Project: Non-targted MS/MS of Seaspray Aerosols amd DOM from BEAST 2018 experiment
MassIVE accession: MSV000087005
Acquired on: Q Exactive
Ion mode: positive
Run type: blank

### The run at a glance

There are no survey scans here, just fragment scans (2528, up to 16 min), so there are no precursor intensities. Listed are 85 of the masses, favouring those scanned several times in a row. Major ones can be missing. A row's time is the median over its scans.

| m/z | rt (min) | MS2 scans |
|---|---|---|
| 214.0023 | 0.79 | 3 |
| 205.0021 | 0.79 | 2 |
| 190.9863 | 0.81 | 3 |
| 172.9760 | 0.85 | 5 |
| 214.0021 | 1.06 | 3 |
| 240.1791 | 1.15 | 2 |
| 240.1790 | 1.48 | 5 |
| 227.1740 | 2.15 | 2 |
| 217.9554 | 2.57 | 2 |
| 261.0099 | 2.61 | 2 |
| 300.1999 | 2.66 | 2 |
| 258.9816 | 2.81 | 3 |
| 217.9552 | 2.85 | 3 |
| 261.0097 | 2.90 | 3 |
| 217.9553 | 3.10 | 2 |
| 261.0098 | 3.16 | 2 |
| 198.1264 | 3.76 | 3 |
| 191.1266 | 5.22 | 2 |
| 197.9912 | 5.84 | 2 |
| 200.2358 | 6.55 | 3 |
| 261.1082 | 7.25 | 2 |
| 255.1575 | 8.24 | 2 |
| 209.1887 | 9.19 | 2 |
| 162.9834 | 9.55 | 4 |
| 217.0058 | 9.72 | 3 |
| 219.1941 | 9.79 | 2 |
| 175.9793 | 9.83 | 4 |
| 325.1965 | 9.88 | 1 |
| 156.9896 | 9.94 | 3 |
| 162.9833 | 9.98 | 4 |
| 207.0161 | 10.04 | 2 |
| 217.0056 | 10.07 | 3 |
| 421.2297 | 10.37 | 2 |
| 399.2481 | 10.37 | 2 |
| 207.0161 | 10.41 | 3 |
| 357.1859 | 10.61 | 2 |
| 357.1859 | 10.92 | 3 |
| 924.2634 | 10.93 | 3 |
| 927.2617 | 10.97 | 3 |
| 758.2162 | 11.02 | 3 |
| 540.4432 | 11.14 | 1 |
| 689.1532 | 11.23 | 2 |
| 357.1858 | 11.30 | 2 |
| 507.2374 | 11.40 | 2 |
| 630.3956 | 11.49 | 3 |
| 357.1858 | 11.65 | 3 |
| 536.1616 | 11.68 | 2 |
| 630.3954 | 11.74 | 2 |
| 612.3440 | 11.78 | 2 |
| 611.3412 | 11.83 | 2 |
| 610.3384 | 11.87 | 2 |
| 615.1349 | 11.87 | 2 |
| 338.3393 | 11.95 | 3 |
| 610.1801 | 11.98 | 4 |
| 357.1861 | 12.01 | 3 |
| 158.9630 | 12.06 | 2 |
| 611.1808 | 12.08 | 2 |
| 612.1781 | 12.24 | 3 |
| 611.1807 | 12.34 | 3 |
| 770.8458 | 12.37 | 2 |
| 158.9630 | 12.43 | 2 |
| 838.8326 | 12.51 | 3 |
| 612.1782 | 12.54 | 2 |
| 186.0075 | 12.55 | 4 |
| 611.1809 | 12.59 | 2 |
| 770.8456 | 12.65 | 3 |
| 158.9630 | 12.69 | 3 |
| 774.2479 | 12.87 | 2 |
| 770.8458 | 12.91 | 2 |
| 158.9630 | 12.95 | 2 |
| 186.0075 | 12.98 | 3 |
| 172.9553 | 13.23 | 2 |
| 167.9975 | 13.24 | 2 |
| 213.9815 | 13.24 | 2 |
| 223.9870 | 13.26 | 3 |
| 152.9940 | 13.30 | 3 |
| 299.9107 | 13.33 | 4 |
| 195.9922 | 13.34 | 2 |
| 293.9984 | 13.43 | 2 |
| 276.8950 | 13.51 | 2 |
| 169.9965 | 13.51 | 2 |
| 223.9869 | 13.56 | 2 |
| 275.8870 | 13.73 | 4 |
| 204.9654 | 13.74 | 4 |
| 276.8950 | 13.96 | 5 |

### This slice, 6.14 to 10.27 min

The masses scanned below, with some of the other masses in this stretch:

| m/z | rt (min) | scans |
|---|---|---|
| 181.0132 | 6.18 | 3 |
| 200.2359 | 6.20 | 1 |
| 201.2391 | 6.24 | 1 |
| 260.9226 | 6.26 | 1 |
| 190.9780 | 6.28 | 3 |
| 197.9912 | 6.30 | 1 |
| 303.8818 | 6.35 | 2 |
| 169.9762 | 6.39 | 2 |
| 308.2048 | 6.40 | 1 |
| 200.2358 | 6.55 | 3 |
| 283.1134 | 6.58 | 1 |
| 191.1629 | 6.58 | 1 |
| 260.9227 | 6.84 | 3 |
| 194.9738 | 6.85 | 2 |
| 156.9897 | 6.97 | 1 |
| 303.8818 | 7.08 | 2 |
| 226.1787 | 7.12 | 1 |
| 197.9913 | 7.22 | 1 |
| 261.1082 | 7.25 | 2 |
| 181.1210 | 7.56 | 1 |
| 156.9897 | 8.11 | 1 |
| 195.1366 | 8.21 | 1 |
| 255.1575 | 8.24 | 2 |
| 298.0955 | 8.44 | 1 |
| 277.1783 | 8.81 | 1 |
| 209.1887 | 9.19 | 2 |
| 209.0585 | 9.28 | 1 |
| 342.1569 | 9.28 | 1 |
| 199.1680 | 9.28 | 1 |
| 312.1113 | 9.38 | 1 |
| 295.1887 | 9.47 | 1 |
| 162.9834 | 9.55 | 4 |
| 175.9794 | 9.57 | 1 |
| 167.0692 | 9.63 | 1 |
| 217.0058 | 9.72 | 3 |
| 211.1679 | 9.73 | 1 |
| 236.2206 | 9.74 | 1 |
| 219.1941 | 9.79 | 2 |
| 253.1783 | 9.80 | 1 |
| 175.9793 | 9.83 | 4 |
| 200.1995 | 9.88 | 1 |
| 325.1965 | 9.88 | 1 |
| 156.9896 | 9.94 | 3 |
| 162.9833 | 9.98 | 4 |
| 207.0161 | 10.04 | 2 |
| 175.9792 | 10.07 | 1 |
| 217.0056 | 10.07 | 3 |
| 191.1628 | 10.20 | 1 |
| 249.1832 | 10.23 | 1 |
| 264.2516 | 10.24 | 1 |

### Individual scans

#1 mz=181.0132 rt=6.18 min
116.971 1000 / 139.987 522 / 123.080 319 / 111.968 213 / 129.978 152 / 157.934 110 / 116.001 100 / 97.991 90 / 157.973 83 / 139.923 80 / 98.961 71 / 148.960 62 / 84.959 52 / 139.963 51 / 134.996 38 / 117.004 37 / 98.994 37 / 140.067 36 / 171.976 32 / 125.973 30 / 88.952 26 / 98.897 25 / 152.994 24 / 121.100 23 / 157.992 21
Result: Reads as inorganic or metal-containing ion. Estimated probability 0.80.

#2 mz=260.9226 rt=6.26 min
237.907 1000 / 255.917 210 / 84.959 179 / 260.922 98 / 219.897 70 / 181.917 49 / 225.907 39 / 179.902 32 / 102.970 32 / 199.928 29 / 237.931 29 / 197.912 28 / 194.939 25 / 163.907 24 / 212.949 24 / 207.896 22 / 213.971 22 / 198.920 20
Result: Reads as inorganic or metal-containing ion. Estimated probability 0.80.

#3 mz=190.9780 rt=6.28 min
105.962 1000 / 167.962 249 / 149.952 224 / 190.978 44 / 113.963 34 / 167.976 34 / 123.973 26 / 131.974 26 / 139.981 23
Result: Reads as inorganic or metal-containing ion. Estimated probability 0.80.

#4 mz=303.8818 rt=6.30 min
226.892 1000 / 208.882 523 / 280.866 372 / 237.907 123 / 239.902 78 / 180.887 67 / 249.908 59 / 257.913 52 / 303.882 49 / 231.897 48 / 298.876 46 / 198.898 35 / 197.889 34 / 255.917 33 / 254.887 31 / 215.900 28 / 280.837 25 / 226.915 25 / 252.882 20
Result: Reads as inorganic or metal-containing ion. Estimated probability 0.80.

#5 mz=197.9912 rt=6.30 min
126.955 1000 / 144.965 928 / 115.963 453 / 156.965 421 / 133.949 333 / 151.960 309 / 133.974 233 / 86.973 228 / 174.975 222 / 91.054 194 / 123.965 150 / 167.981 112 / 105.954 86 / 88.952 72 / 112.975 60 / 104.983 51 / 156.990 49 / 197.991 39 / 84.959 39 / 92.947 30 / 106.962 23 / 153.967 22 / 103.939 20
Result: Reads as inorganic or metal-containing ion. Estimated probability 0.80.

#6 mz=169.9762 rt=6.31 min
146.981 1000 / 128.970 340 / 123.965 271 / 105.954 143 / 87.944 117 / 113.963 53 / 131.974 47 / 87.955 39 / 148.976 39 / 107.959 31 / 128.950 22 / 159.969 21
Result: Reads as inorganic or metal-containing ion. Estimated probability 0.80.

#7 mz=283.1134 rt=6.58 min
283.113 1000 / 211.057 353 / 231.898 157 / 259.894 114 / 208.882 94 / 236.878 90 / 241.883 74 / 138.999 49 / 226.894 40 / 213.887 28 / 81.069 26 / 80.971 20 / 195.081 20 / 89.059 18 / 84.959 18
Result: Tentative composition C12H20NaO6+.

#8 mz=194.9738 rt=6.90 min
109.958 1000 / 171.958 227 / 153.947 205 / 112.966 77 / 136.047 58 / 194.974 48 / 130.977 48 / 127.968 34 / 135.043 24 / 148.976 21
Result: Reads as inorganic or metal-containing ion. Estimated probability 0.80.

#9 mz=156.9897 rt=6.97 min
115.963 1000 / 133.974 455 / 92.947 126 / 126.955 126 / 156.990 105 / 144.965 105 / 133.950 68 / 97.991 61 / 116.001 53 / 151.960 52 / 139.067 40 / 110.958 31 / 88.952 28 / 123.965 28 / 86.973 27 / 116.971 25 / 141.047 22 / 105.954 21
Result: Reads as inorganic or metal-containing ion. Estimated probability 0.80.

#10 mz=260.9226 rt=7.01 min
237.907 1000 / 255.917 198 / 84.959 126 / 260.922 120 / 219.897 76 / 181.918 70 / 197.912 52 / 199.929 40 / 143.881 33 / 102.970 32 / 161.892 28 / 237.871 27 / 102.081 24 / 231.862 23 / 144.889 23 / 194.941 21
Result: Reads as inorganic or metal-containing ion. Estimated probability 0.80.

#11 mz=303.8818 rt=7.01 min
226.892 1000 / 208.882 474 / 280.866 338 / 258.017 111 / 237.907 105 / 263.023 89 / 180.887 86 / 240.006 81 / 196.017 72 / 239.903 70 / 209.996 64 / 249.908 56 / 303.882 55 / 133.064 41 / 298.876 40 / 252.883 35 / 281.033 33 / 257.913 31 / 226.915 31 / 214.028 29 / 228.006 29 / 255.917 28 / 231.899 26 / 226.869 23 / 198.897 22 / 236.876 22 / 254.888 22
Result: Reads as inorganic or metal-containing ion. Estimated probability 0.80.

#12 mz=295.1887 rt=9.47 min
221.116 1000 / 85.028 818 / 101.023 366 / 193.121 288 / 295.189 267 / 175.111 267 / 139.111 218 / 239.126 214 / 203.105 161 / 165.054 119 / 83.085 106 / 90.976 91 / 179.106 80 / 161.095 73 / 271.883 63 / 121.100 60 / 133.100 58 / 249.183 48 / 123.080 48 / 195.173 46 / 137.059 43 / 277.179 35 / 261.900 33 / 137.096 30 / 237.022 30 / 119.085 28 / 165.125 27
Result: Ion C17H27O4+, likely [M+H]+ of C17H26O4; structure open. Estimated probability 0.87.
Assigned peaks: 295.189 C17H27O4+ precursor | 249.183 C16H25O2+ | 239.126 C13H19O4+ | 221.116 C13H17O3+ | 195.173 C13H23O+ | 193.121 C12H17O2+ | 179.106 C11H15O2+ | 175.111 C12H15O+ | 165.054 C9H9O3+ | 161.095 C11H13O+ | 139.111 C9H15O+ | 137.059 C8H9O2+ | 133.100 C10H13+ | 123.080 C8H11O+ | 121.100 C9H13+ | 101.023 C4H5O3+ | 85.028 C4H5O2+ | 83.085 C6H11+

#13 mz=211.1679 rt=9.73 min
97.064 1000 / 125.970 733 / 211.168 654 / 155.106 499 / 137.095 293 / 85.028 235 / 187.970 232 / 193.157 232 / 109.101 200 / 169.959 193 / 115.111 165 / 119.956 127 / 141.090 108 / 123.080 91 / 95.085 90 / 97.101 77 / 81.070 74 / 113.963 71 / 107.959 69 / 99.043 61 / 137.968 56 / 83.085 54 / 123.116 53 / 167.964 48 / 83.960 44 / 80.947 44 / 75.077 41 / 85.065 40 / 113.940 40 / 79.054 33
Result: Ion C13H23O2+, likely [M+H]+ of C13H22O2; structure open. Estimated probability 0.92.
Assigned peaks: 211.168 C13H23O2+ precursor | 193.157 C13H21O+ | 155.106 C9H15O2+ | 141.090 C8H13O2+ | 137.095 C9H13O+ | 123.116 C9H15+ | 123.080 C8H11O+ | 115.111 C7H15O+ | 109.101 C8H13+ | 99.043 C5H7O2+ | 97.101 C7H13+ | 97.064 C6H9O+ | 95.085 C7H11+ | 85.028 C4H5O2+ | 83.085 C6H11+ | 81.070 C6H9+
Ranked candidates for C13H22O2 [M+H]+: 0.22 2-heptyl-6-methyl-2,3-dihydropyran-4-one, CCCCCCCC1CC(=O)C=C(C)O1 | 0.16 Cepanone, CCCCCCCCC1OC(C)=CC1=O | 0.62 none of these

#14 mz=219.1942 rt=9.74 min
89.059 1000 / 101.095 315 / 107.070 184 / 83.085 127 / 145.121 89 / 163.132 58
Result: Ion formula C12H27O3+; adduct and structure open. Estimated probability 1.00. Likely class: Organooxygen compounds.
Assigned peaks: 163.132 C8H19O3+ | 145.121 C8H17O2+ | 107.070 C4H11O3+ | 101.095 C6H13O+ | 83.085 C6H11+

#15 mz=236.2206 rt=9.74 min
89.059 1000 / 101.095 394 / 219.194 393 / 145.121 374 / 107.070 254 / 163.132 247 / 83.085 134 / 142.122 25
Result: [M+NH4]+ of C12H26O3, probably 1-[2-(2-butoxyethoxy)ethoxy]butane, CCCCOCCOCCOCCCC. Estimated probability 0.80. Likely class: Organooxygen compounds.
Assigned peaks: 219.194 C12H27O3+ | 163.132 C8H19O3+ (piece *OCCOCCOCCCC) | 107.070 C4H11O3+ | 101.095 C6H13O+ (piece *CCOCCCC) | 83.085 C6H11+
Ranked candidates for C12H26O3 [M+NH4]+: 0.80 1-[2-(2-butoxyethoxy)ethoxy]butane, CCCCOCCOCCOCCCC | 0.20 none of these

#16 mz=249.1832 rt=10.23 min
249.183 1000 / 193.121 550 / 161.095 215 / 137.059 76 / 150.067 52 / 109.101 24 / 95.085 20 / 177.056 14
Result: Ion formula C16H25O2+; adduct and structure open. Estimated probability 1.00.
Assigned peaks: 249.183 C16H25O2+ precursor | 193.121 C12H17O2+ | 161.095 C11H13O+ | 137.059 C8H9O2+ | 109.101 C8H13+

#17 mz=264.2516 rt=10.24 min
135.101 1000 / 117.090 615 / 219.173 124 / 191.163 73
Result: Ion C14H34NO3+, likely [M+NH4]+ of C14H30O3; structure open. Estimated probability 0.96.
Assigned peaks: 191.163 C10H23O3+ | 135.101 C6H15O3+ | 117.090 C6H13O2+
Ranked candidates for C14H30O3 [M+NH4]+: 0.12 CC(C)(C)OCCCOCCCOC(C)(C)C | 0.88 none of these

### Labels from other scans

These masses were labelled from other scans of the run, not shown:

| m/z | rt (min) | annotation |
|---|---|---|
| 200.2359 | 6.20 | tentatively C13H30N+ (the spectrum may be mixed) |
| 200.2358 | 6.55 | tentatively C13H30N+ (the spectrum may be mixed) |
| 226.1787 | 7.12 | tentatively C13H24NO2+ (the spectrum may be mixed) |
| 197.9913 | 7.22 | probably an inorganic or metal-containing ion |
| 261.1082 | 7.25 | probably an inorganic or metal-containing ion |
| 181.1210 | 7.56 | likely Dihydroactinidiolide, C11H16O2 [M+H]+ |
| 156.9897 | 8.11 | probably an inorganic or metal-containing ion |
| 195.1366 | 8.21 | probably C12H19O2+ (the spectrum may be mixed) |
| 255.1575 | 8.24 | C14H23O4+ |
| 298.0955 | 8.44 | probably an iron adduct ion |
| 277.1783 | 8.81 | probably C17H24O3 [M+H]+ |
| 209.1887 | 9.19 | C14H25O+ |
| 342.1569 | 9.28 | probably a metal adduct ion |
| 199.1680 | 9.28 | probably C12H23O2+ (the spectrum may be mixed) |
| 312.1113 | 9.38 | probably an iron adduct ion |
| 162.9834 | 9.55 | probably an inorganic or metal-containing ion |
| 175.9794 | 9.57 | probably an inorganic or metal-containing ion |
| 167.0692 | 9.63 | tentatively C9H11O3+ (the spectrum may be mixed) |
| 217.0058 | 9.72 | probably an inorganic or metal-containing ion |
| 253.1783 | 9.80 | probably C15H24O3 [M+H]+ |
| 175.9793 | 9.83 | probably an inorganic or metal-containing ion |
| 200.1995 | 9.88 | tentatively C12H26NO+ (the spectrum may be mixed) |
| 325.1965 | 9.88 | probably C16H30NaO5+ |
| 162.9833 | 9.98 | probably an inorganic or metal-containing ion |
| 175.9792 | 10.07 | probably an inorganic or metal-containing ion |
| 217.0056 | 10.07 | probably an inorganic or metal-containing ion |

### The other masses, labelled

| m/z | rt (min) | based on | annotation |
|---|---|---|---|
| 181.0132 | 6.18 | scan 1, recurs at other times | probably an inorganic or metal-containing ion (perhaps background, or a peak's tail) |
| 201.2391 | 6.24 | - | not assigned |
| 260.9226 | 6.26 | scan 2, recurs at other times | probably an inorganic or metal-containing ion (perhaps background, or a peak's tail) |
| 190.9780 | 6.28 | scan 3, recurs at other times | probably an inorganic or metal-containing ion (perhaps background, or a peak's tail) |
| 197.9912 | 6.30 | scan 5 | probably an inorganic or metal-containing ion |
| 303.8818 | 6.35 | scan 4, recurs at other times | probably an inorganic or metal-containing ion (perhaps background, or a peak's tail) |
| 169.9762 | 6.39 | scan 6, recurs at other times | probably an inorganic or metal-containing ion (perhaps background, or a peak's tail) |
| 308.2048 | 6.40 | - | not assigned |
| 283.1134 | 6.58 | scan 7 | tentatively C12H20NaO6+ |
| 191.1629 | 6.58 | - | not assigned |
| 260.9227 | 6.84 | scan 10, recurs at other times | probably an inorganic or metal-containing ion (perhaps background, or a peak's tail) |
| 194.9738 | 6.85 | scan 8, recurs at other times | probably an inorganic or metal-containing ion (perhaps background, or a peak's tail) |
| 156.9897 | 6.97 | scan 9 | probably an inorganic or metal-containing ion |
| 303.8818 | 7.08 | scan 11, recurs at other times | probably an inorganic or metal-containing ion (perhaps background, or a peak's tail) |
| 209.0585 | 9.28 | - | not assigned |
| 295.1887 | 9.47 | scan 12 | probably C17H26O4 [M+H]+ |
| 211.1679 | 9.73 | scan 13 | probably C13H22O2 [M+H]+ |
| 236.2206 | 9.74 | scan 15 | likely 1-[2-(2-butoxyethoxy)ethoxy]butane, C12H26O3 [M+NH4]+, usually a lab contaminant |
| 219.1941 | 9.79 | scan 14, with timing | probably [M+H]+ of the molecule that gives 236.2206 (likely 1-[2-(2-butoxyethoxy)ethoxy]butane), usually a lab contaminant |
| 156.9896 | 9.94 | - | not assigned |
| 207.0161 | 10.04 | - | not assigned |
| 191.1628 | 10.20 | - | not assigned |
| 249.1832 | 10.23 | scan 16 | C16H25O2+ |
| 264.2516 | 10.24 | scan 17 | probably C14H30O3 [M+NH4]+ |

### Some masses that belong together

- At 9.74 min, 2 masses probably come from one molecule, likely 1-[2-(2-butoxyethoxy)ethoxy]butane (C12H26O3), usually a lab contaminant: 236.2206 [M+NH4]+ and 219.1941 [M+H]+.